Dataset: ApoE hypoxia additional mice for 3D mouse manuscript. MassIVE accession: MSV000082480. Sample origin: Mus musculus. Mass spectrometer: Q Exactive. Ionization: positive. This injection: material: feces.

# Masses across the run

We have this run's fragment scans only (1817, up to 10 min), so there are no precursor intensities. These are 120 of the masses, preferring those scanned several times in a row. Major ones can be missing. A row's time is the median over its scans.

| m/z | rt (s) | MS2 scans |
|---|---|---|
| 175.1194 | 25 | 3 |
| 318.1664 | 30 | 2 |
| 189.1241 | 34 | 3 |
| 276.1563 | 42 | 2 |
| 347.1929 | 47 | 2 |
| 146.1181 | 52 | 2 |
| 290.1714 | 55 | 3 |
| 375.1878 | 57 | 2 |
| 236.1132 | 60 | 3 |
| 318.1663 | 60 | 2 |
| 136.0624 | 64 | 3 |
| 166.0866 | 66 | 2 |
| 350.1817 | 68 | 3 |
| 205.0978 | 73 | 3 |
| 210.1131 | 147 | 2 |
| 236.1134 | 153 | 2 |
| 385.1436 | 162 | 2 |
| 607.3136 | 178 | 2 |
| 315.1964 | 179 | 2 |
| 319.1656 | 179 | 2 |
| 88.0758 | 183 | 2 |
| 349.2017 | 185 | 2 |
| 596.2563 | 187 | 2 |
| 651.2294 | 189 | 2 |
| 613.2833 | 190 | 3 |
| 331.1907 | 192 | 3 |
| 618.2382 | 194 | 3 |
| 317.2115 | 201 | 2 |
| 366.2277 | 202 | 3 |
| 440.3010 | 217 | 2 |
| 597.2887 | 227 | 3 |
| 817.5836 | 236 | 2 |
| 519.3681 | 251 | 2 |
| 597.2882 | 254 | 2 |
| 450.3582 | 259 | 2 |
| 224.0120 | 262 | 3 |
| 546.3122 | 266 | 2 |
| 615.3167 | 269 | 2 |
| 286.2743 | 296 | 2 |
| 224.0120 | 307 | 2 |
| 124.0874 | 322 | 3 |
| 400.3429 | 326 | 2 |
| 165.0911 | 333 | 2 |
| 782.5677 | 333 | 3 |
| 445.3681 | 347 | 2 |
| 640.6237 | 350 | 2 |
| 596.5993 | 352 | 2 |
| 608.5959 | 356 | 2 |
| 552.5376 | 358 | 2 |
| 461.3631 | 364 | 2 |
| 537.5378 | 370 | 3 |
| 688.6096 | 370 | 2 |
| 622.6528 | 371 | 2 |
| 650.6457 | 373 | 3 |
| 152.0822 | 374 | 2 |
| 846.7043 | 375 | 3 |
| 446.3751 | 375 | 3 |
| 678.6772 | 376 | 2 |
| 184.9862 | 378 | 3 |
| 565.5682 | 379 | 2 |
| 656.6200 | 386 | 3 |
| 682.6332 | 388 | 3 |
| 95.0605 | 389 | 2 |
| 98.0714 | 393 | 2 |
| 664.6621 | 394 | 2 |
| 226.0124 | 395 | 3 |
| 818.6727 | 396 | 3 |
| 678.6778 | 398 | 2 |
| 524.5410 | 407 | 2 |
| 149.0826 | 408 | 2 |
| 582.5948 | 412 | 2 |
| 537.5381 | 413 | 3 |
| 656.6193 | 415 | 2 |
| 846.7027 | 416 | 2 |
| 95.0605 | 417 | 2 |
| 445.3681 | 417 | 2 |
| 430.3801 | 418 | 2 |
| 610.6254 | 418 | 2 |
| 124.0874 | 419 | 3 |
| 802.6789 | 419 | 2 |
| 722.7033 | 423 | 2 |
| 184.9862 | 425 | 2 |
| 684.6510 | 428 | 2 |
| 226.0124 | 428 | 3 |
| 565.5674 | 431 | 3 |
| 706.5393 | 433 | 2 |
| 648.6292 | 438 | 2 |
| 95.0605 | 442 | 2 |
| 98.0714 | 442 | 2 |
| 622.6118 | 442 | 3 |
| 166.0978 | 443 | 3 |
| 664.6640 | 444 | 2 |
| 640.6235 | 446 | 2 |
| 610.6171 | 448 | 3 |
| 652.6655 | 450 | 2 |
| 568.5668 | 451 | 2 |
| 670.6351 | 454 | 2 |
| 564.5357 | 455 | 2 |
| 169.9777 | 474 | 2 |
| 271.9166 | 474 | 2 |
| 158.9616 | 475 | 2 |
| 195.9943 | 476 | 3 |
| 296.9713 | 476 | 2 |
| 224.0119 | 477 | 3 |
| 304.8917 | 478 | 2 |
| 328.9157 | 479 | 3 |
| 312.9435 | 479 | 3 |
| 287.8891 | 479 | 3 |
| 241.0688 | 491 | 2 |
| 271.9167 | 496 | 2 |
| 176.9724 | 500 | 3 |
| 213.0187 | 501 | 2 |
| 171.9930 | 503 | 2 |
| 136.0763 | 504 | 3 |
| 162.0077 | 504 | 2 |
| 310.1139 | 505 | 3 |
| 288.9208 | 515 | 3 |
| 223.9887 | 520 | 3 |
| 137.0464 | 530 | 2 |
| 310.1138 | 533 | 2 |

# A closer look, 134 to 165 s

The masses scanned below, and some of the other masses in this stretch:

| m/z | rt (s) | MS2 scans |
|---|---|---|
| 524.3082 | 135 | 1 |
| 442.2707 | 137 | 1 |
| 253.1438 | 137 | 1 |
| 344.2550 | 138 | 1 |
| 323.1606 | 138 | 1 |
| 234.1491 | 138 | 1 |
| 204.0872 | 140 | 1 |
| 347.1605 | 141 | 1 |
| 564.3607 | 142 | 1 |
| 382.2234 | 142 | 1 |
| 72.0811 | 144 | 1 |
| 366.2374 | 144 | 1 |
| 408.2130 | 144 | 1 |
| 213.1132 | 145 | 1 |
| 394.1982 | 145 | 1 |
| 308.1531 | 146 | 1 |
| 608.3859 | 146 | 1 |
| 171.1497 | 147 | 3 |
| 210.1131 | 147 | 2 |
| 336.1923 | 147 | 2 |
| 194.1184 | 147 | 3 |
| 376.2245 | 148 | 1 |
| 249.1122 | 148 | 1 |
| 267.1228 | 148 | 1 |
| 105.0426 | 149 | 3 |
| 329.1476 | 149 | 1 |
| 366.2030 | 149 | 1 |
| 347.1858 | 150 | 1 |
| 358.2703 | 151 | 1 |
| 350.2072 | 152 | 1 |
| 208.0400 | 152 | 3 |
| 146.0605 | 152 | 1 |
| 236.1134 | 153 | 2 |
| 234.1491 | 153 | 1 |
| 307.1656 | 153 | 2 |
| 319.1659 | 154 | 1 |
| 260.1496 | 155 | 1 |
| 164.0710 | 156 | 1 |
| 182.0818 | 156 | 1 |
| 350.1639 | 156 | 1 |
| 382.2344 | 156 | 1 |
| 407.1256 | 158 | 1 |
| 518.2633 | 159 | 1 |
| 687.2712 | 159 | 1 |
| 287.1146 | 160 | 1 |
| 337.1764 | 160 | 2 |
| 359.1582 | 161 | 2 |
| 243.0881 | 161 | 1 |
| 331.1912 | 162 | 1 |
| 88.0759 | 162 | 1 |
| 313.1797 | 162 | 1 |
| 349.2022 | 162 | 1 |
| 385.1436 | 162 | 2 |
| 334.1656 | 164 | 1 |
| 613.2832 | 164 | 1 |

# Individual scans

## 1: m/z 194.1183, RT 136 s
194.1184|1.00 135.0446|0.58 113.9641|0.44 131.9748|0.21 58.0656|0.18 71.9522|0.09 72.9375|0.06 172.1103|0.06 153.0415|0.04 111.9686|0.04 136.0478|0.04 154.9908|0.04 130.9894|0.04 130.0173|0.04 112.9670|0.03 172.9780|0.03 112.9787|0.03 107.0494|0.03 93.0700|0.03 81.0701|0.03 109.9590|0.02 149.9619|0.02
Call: Tentatively (4-carboxyphenyl)methyl-trimethylazanium, C[N+](C)(C)Cc1ccc(C(=O)O)cc1 (C11H16NO2, [M]+).

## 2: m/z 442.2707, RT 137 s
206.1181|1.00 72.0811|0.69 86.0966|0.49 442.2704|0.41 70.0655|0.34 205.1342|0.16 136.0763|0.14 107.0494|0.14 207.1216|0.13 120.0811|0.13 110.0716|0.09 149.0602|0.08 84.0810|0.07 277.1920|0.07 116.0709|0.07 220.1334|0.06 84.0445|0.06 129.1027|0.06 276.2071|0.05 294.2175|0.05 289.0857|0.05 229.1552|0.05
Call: Ion C25H36N3O4+, likely [M+H]+ of C25H35N3O4; structure open. Confidence 0.85. Class: Phenols.
Peak formulas, by exact mass: 70.0655 = C4H8N+; 72.0811 = C4H10N+; 84.0445 = C4H6NO+; 84.0810 = C5H10N+; 86.0966 = C5H12N+; 107.0494 = C7H7O+; 110.0716 = C5H8N3+; 116.0709 = C5H10NO2+; 120.0811 = C8H10N+; 129.1027 = C6H13N2O+; 136.0763 = C8H10NO+; 149.0602 = C9H9O2+; 205.1342 = C12H17N2O+; 206.1181 = C12H16NO2+; 220.1334 = C13H18NO2+; 229.1552 = C11H21N2O3+; 276.2071 = C16H26N3O+; 277.1920 = C16H25N2O2+; 294.2175 = C16H28N3O2+; 442.2704 = C25H36N3O4+ (precursor)
Chance of each structure for C25H35N3O4 [M+H]+: 9% NCCCCN(CCCNC(=O)CCc1ccc(O)cc1)C(=O)CCc1ccc(O)cc1 (in silico); 5% O=C(CCc1ccc(O)cc1)NCCCCNCCCNC(=O)CCc1ccc(O)cc1 (in silico); 86% something else

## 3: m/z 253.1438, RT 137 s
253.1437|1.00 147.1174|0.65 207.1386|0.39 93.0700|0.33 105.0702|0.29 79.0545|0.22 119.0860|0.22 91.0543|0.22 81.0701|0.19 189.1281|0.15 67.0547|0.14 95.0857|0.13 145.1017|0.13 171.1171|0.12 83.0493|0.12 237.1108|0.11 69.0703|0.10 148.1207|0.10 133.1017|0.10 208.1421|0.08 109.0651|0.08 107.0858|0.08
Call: Ion C14H21O4+, likely [M+H]+ of C14H20O4; structure open. Confidence 0.87.
Peak formulas, by exact mass: 67.0547 = C5H7+; 69.0703 = C5H9+; 79.0545 = C6H7+; 81.0701 = C6H9+; 83.0493 = C5H7O+; 91.0543 = C7H7+; 93.0700 = C7H9+; 95.0857 = C7H11+; 105.0702 = C8H9+; 107.0858 = C8H11+; 109.0651 = C7H9O+; 119.0860 = C9H11+; 133.1017 = C10H13+; 145.1017 = C11H13+; 147.1174 = C11H15+; 171.1171 = C13H15+; 189.1281 = C13H17O+; 207.1386 = C13H19O2+; 253.1437 = C14H21O4+ (precursor)

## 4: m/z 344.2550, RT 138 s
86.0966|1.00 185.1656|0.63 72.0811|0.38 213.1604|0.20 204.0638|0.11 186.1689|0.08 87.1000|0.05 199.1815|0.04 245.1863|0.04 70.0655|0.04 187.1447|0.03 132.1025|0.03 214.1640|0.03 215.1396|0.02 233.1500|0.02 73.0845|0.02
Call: Ion C17H34N3O4+, likely [M+H]+ of C17H33N3O4; structure open. Confidence 0.99.
Peak formulas, by exact mass: 72.0811 = C4H10N+; 86.0966 = C5H12N+; 185.1656 = C10H21N2O+; 199.1815 = C11H23N2O+; 213.1604 = C11H21N2O2+; 245.1863 = C12H25N2O3+
Chance of each structure for C17H33N3O4 [M+H]+: 6% Val-Ile-Ile, CCC(C)C(NC(=O)C(NC(=O)C(N)C(C)C)C(C)CC)C(=O)O; 4% Val-Ile-Leu, CCC(C)C(NC(=O)C(N)C(C)C)C(=O)NC(CC(C)C)C(=O)O; 3% Val-Leu-Ile, CCC(C)C(NC(=O)C(CC(C)C)NC(=O)C(N)C(C)C)C(=O)O; 87% something else

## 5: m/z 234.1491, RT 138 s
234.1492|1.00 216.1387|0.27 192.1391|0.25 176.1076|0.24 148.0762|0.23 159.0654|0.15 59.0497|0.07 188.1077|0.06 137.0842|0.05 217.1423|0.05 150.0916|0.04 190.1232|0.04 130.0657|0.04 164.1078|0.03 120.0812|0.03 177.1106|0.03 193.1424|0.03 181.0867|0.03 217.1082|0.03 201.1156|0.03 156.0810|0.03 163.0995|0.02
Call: Ion formula C14H20NO2+; adduct and structure open. Confidence 0.97.
Peak formulas, by exact mass: 59.0497 = C3H7O+; 120.0812 = C8H10N+; 130.0657 = C9H8N+; 137.0842 = C8H11NO+•; 148.0762 = C9H10NO+; 150.0916 = C9H12NO+; 156.0810 = C11H10N+; 164.1078 = C10H14NO+; 176.1076 = C11H14NO+; 188.1077 = C12H14NO+; 190.1232 = C12H16NO+; 192.1391 = C12H18NO+; 216.1387 = C14H18NO+; 234.1492 = C14H20NO2+ (precursor)

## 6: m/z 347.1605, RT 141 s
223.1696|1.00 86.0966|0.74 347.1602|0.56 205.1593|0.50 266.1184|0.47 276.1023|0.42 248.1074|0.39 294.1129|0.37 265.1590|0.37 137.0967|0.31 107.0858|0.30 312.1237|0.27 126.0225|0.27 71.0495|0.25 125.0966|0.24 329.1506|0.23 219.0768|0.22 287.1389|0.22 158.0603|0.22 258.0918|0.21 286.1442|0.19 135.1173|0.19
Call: Level 4: C18H22N2O5 | [M+H]+.
Peak formulas, by exact mass: 71.0495 = C4H7O+; 86.0966 = C5H12N+; 107.0858 = C8H11+; 125.0966 = C8H13O+; 135.1173 = C10H15+; 137.0967 = C9H13O+; 158.0603 = C10H8NO+; 205.1593 = C14H21O+; 219.0768 = C11H11N2O3+; 248.1074 = C17H14NO+; 258.0918 = C18H12NO+; 266.1184 = C17H16NO2+; 276.1023 = C18H14NO2+; 286.1442 = C17H20NO3+; 287.1389 = C16H19N2O3+; 294.1129 = C18H16NO3+; 312.1237 = C18H18NO4+; 329.1506 = C18H21N2O4+; 347.1602 = C18H23N2O5+ (precursor)

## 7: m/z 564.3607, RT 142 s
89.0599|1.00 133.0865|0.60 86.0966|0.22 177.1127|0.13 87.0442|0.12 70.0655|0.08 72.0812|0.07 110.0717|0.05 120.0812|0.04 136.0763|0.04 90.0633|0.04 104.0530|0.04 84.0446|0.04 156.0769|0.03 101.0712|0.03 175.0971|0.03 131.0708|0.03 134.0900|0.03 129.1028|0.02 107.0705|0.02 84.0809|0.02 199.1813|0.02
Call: Ion formula C24H54NO13+; adduct and structure open. Confidence 1.00. Class: Organooxygen compounds.
Peak formulas, by exact mass: 87.0442 = C4H7O2+; 89.0599 = C4H9O2+; 133.0865 = C6H13O3+; 177.1127 = C8H17O4+

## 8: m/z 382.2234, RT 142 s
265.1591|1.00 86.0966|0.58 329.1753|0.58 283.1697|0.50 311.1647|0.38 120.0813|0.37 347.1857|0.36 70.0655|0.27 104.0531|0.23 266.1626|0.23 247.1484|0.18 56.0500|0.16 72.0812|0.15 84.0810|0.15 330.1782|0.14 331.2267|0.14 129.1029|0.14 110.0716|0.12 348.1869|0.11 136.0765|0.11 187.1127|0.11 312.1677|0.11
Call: Ion formula C20H32NO6+; adduct and structure open. Confidence 0.91.
Peak formulas, by exact mass: 187.1127 = C13H15O+; 247.1484 = C19H19+; 265.1591 = C19H21O+; 283.1697 = C19H23O2+; 311.1647 = C20H23O3+; 329.1753 = C20H25O4+; 347.1857 = C20H27O5+

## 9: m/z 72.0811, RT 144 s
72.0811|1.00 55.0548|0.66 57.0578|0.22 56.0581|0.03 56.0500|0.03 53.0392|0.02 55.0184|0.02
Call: Tentative composition C4H10N+. Confidence 0.87.
Peak formulas, by exact mass: 55.0548 = C4H7+; 72.0811 = C4H10N+ (precursor)

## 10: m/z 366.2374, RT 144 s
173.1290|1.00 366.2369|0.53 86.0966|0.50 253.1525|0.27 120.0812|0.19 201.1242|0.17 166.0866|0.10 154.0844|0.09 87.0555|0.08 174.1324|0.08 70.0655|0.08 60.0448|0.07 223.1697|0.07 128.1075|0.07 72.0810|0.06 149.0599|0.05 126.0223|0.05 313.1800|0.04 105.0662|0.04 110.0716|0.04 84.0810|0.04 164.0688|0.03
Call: Ion C17H33N3NaO4+, likely [M+Na]+ of C17H33N3O4; structure open. Confidence 0.94.
Peak formulas, by exact mass: 60.0448 = C2H6NO+; 70.0655 = C4H8N+; 72.0810 = C4H10N+; 86.0966 = C5H12N+; 87.0555 = C3H7N2O+; 120.0812 = C8H10N+; 128.1075 = C7H14NO+; 149.0599 = C9H9O2+; 154.0844 = C6H13NNaO2+; 166.0866 = C9H12NO2+; 173.1290 = C8H17N2O2+; 201.1242 = C9H17N2O3+; 223.1697 = C14H23O2+; 253.1525 = C11H22N2NaO3+; 366.2369 = C17H33N3NaO4+ (precursor)

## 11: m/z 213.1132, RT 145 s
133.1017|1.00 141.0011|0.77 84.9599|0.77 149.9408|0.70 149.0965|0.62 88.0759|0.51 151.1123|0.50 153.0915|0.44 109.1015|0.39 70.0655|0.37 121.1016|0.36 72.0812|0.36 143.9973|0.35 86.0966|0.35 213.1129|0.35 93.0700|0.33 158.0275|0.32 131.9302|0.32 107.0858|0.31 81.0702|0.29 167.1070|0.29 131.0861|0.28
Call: Losses from the precursor: CH2O2 to 167.1070, C2H4O2 to 153.0915, CH2O2 + H2O to 149.0965, C5H8O4 to 81.0702. Low-mass fragments fit 151.1123 C10H15O+, 149.0965 C10H13O+, 133.1017 C10H13+, 121.1016 C9H13+, 109.1015 C8H13+, 107.0858 C8H11+, 93.0700 C7H9+, 88.0759 C4H10NO+, 81.0702 C6H9+, 72.0812 C4H10N+, 70.0655 C4H8N+.

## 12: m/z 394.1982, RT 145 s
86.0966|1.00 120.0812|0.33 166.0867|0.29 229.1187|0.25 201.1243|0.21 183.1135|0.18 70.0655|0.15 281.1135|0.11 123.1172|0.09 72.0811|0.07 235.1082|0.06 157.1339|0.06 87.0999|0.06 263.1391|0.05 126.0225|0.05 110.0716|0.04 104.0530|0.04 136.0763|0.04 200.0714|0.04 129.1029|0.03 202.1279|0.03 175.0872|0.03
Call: Ion C19H28N3O6+, likely [M+H]+ of C19H27N3O6; structure open. Confidence 0.98.
Peak formulas, by exact mass: 70.0655 = C4H8N+; 72.0811 = C4H10N+; 86.0966 = C5H12N+; 110.0716 = C5H8N3+; 120.0812 = C8H10N+; 123.1172 = C9H15+; 157.1339 = C8H17N2O+; 166.0867 = C9H12NO2+; 183.1135 = C9H15N2O2+; 201.1243 = C9H17N2O3+; 229.1187 = C10H17N2O4+; 235.1082 = C12H15N2O3+; 263.1391 = C14H19N2O3+; 281.1135 = C13H17N2O5+

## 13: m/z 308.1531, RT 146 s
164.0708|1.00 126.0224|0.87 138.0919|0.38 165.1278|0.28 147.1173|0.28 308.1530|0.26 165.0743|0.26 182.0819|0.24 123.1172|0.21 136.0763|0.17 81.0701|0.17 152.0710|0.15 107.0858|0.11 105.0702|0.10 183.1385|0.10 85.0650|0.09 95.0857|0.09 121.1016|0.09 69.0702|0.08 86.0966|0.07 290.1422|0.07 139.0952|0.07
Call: Ion C13H26NO5S+, likely [M+H]+ of C13H25NO5S; structure open. Confidence 0.83.
Peak formulas, by exact mass: 69.0702 = C5H9+; 81.0701 = C6H9+; 85.0650 = C5H9O+; 86.0966 = C5H12N+; 95.0857 = C7H11+; 105.0702 = C8H9+; 107.0858 = C8H11+; 121.1016 = C9H13+; 123.1172 = C9H15+; 126.0224 = C2H8NO3S+; 136.0763 = C8H10NO+; 138.0919 = C8H12NO+; 147.1173 = C11H15+; 152.0710 = C8H10NO2+; 164.0708 = C9H10NO2+; 165.1278 = C11H17O+; 183.1385 = C11H19O2+; 290.1422 = C13H24NO4S+; 308.1530 = C13H26NO5S+ (precursor)

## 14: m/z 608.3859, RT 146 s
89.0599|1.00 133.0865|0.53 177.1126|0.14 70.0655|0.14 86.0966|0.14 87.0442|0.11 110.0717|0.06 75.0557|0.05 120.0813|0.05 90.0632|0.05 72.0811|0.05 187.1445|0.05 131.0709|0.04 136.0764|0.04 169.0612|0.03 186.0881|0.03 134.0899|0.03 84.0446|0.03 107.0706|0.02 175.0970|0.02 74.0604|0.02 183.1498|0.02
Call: [M+NH4]+ of C26H54O14: HO-PEG13-OH, OCCOCCOCCOCCOCCOCCOCCOCCOCCOCCOCCOCCOCCO. Confidence 0.94. Class: Organooxygen compounds.
Peak formulas, by exact mass: 87.0442 = C4H7O2+; 89.0599 = C4H9O2+ (*CCOCCO); 131.0709 = C6H11O3+; 133.0865 = C6H13O3+ (*CCOCCOCCO); 177.1126 = C8H17O4+ (*CCOCCOCCOCCO)
Chance of each structure for C26H54O14 [M+NH4]+: 94% HO-PEG13-OH, OCCOCCOCCOCCOCCOCCOCCOCCOCCOCCOCCOCCOCCO; 6% something else

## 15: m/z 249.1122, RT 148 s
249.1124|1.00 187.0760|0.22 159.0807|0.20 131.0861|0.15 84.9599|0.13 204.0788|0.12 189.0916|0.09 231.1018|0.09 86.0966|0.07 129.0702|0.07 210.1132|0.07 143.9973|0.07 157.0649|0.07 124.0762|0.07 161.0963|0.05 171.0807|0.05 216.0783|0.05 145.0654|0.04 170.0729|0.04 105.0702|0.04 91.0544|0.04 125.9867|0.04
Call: Losses from the precursor: H2O to 231.1018, C2H4O2 to 189.0916. Low-mass fragments fit 131.0861 C10H11+, 129.0702 C10H9+, 124.0762 C7H10NO+, 105.0702 C8H9+, 91.0544 C7H7+, 86.0966 C5H12N+.

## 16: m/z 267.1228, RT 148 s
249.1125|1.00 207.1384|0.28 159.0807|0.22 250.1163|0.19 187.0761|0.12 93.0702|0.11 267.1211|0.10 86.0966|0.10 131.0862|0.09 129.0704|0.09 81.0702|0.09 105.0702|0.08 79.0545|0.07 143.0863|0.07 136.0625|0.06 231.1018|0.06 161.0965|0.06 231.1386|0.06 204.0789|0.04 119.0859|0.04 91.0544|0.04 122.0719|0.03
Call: Ion C14H19O5+, likely [M+H]+ of C14H18O5; structure open. Confidence 0.92.
Peak formulas, by exact mass: 79.0545 = C6H7+; 81.0702 = C6H9+; 93.0702 = C7H9+; 105.0702 = C8H9+; 129.0704 = C10H9+; 131.0862 = C10H11+; 143.0863 = C11H11+; 159.0807 = C11H11O+; 161.0965 = C11H13O+; 187.0761 = C12H11O2+; 231.1018 = C14H15O3+; 249.1125 = C14H17O4+; 267.1211 = C14H19O5+ (precursor)

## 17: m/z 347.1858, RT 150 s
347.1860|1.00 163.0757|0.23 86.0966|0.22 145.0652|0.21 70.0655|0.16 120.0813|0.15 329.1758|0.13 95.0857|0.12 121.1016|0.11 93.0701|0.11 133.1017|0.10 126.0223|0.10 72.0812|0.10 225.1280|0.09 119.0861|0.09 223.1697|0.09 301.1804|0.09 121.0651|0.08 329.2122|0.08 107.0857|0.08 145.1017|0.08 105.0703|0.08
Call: Losses from the precursor: H2O to 329.1758, CH2O2 to 301.1804. Low-mass fragments fit 145.1017 C11H13+, 133.1017 C10H13+, 121.1016 C9H13+, 121.0651 C8H9O+, 120.0813 C8H10N+, 119.0861 C9H11+, 107.0857 C8H11+, 105.0703 C8H9+, 95.0857 C7H11+, 93.0701 C7H9+, 86.0966 C5H12N+, 72.0812 C4H10N+, 70.0655 C4H8N+.

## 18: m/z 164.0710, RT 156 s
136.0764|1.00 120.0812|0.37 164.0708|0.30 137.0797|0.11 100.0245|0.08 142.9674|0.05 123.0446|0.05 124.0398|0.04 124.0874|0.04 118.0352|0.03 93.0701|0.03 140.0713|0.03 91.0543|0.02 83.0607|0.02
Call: Tentatively Tyrosine, NC(Cc1ccc(O)cc1)C(=O)O (C9H11NO3, [M+H-H2O]+). Confidence 0.66.
Peak formulas, by exact mass: 120.0812 = C8H10N+; 123.0446 = C7H7O2+; 136.0764 = C8H10NO+; 164.0708 = C9H10NO2+ (precursor)
Chance of each structure for C9H11NO3 [M+H-H2O]+: 66% Tyrosine, NC(Cc1ccc(O)cc1)C(=O)O; 34% something else

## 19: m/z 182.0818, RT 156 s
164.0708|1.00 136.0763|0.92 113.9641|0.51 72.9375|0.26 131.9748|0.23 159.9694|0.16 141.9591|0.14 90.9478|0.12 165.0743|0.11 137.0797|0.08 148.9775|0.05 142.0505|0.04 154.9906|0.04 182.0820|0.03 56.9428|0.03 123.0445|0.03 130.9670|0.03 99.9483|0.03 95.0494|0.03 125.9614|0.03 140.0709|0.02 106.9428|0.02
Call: Elutes with scan 18, and the two masses fit one molecule, C9H11NO3, as [M+H-H2O]+ there and [M+H]+ here. The ion is then C9H12NO3+.
Peak formulas, by exact mass: 136.0763 = C8H10NO+; 142.0505 = C6H8NO3+; 164.0708 = C9H10NO2+; 182.0820 = C9H12NO3+ (precursor)
Chance of each structure for C9H11NO3 [M+H]+: 12% Tyrosine, NC(Cc1ccc(O)cc1)C(=O)O; 88% something else

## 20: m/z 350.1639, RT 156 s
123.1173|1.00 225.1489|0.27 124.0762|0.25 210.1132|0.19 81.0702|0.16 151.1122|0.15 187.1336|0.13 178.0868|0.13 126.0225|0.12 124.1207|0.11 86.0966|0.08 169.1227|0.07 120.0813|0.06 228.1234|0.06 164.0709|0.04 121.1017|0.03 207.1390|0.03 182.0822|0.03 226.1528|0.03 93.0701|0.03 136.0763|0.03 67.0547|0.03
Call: Candidate ion formulas, none certain: C15H28NO6S+, score 0.84. If right, neutral C15H27NO6S, [M+H]+. Under C15H28NO6S+: fragment formulas: 228.1234 C11H18NO4+, 225.1489 C13H21O3+, 210.1132 C11H16NO3+, 187.1336 C10H19O3+, 178.0868 C10H12NO2+, 169.1227 C10H17O2+, 164.0709 C9H10NO2+, 151.1122 C10H15O+, 126.0225 C2H8NO3S+, 124.0762 C7H10NO+, 123.1173 C9H15+, 120.0813 C8H10N+, 86.0966 C5H12N+, 81.0702 C6H9+.

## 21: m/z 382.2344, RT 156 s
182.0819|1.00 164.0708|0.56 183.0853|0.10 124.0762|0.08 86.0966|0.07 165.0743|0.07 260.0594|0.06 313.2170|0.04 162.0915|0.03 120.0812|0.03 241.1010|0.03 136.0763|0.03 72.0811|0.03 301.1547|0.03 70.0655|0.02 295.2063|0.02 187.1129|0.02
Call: Candidate ion formulas, none certain: C19H32N3O5+, score 0.51. If right, neutral C19H31N3O5, [M+H]+. Under C19H32N3O5+: assigned product ions: 182.0819 C9H12NO3+, 164.0708 C9H10NO2+, 124.0762 C7H10NO+, 86.0966 C5H12N+.

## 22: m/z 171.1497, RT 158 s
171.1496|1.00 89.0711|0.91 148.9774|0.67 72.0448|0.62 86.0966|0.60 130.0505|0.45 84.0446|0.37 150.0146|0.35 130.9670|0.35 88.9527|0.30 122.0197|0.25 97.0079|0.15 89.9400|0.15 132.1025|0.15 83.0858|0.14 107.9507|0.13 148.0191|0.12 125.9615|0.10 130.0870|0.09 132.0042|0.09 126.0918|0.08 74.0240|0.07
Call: Tentative composition C9H19N2O+. A better scan would help confirm this.

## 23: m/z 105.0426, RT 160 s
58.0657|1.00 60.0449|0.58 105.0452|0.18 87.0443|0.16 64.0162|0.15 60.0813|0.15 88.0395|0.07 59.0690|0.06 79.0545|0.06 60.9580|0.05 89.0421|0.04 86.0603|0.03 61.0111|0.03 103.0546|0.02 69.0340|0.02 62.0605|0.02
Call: Ion formula C4H6N2Na+; adduct and structure open. This ion alone may not settle the call. Some main peaks are unassigned, so the spectrum may be mixed.

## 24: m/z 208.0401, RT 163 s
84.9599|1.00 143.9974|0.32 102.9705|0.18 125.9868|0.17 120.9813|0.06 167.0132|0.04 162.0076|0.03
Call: Likely calcium adduct ion: CaC7H10N3O2+. Confidence 0.80.

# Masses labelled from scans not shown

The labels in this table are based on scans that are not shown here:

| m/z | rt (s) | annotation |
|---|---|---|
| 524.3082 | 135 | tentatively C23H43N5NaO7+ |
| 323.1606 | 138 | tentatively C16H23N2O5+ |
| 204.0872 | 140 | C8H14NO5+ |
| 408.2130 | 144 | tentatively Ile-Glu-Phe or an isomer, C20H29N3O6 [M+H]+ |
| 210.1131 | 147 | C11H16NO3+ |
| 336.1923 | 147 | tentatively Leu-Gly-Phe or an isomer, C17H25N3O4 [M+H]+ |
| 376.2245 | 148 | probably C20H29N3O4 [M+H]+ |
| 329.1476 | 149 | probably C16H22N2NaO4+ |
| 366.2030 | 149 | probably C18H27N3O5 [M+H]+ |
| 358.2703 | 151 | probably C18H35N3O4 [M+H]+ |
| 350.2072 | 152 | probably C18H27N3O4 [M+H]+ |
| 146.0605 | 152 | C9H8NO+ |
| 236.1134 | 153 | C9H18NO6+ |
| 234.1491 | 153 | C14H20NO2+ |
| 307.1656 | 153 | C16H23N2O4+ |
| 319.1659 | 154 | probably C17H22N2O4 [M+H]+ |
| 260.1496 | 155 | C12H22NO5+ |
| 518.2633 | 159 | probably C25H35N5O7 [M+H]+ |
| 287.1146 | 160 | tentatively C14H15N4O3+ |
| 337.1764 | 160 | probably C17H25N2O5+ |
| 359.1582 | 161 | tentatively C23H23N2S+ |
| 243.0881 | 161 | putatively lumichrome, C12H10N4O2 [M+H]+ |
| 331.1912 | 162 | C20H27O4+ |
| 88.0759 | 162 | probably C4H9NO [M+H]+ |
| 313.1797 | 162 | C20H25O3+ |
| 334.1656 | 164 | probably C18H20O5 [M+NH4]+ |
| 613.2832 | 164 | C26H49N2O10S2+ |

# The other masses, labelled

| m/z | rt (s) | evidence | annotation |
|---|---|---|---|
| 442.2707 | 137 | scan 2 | probably C25H35N3O4 [M+H]+ |
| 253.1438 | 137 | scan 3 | probably C14H20O4 [M+H]+ |
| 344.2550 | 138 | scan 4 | probably C17H33N3O4 [M+H]+ |
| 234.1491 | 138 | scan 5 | C14H20NO2+ |
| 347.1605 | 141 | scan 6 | probably C18H22N2O5 [M+H]+ |
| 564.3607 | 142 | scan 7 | C24H54NO13+ |
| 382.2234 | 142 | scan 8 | C20H32NO6+ |
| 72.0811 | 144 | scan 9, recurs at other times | tentatively C4H10N+ (perhaps background, or a peak's tail) |
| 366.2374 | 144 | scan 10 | probably C17H33N3O4 [M+Na]+ |
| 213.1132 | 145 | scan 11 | no label |
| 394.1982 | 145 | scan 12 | probably C19H27N3O6 [M+H]+ |
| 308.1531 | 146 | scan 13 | probably C13H25NO5S [M+H]+ |
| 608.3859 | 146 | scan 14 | HO-PEG13-OH, C26H54O14 [M+NH4]+, usually a lab contaminant |
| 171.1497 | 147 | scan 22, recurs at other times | tentatively C9H19N2O+ (perhaps background, or a peak's tail) |
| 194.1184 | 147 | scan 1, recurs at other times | tentatively (4-carboxyphenyl)methyl-trimethylazanium, C11H16NO2 [M]+, usually a lab contaminant (perhaps background, or a peak's tail) |
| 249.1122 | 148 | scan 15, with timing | probably [M+H-H2O]+ of the molecule that gives 267.1228 (C14H18O5) |
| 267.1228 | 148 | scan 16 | probably C14H18O5 [M+H]+ |
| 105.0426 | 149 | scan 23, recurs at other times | probably C4H6N2Na+ (the spectrum may be mixed) (perhaps background, or a peak's tail) |
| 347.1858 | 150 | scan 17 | no label |
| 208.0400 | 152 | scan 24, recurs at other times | probably a calcium adduct ion (perhaps background, or a peak's tail) |
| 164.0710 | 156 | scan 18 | tentatively Tyrosine, C9H11NO3 [M+H-H2O]+ |
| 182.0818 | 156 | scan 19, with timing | probably [M+H]+ of the molecule that gives 164.0710 (tentatively Tyrosine) |
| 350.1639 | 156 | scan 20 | no label |
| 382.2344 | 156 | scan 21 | no label |
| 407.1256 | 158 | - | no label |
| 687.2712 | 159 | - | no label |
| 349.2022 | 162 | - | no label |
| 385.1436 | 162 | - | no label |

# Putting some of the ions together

- At 148 s, 2 masses probably come from one molecule, C14H18O5: 267.1228 [M+H]+ and 249.1122 [M+H-H2O]+.
- At 156 s, 2 masses probably come from one molecule, tentatively Tyrosine (C9H11NO3): 164.0710 [M+H-H2O]+ and 182.0818 [M+H]+.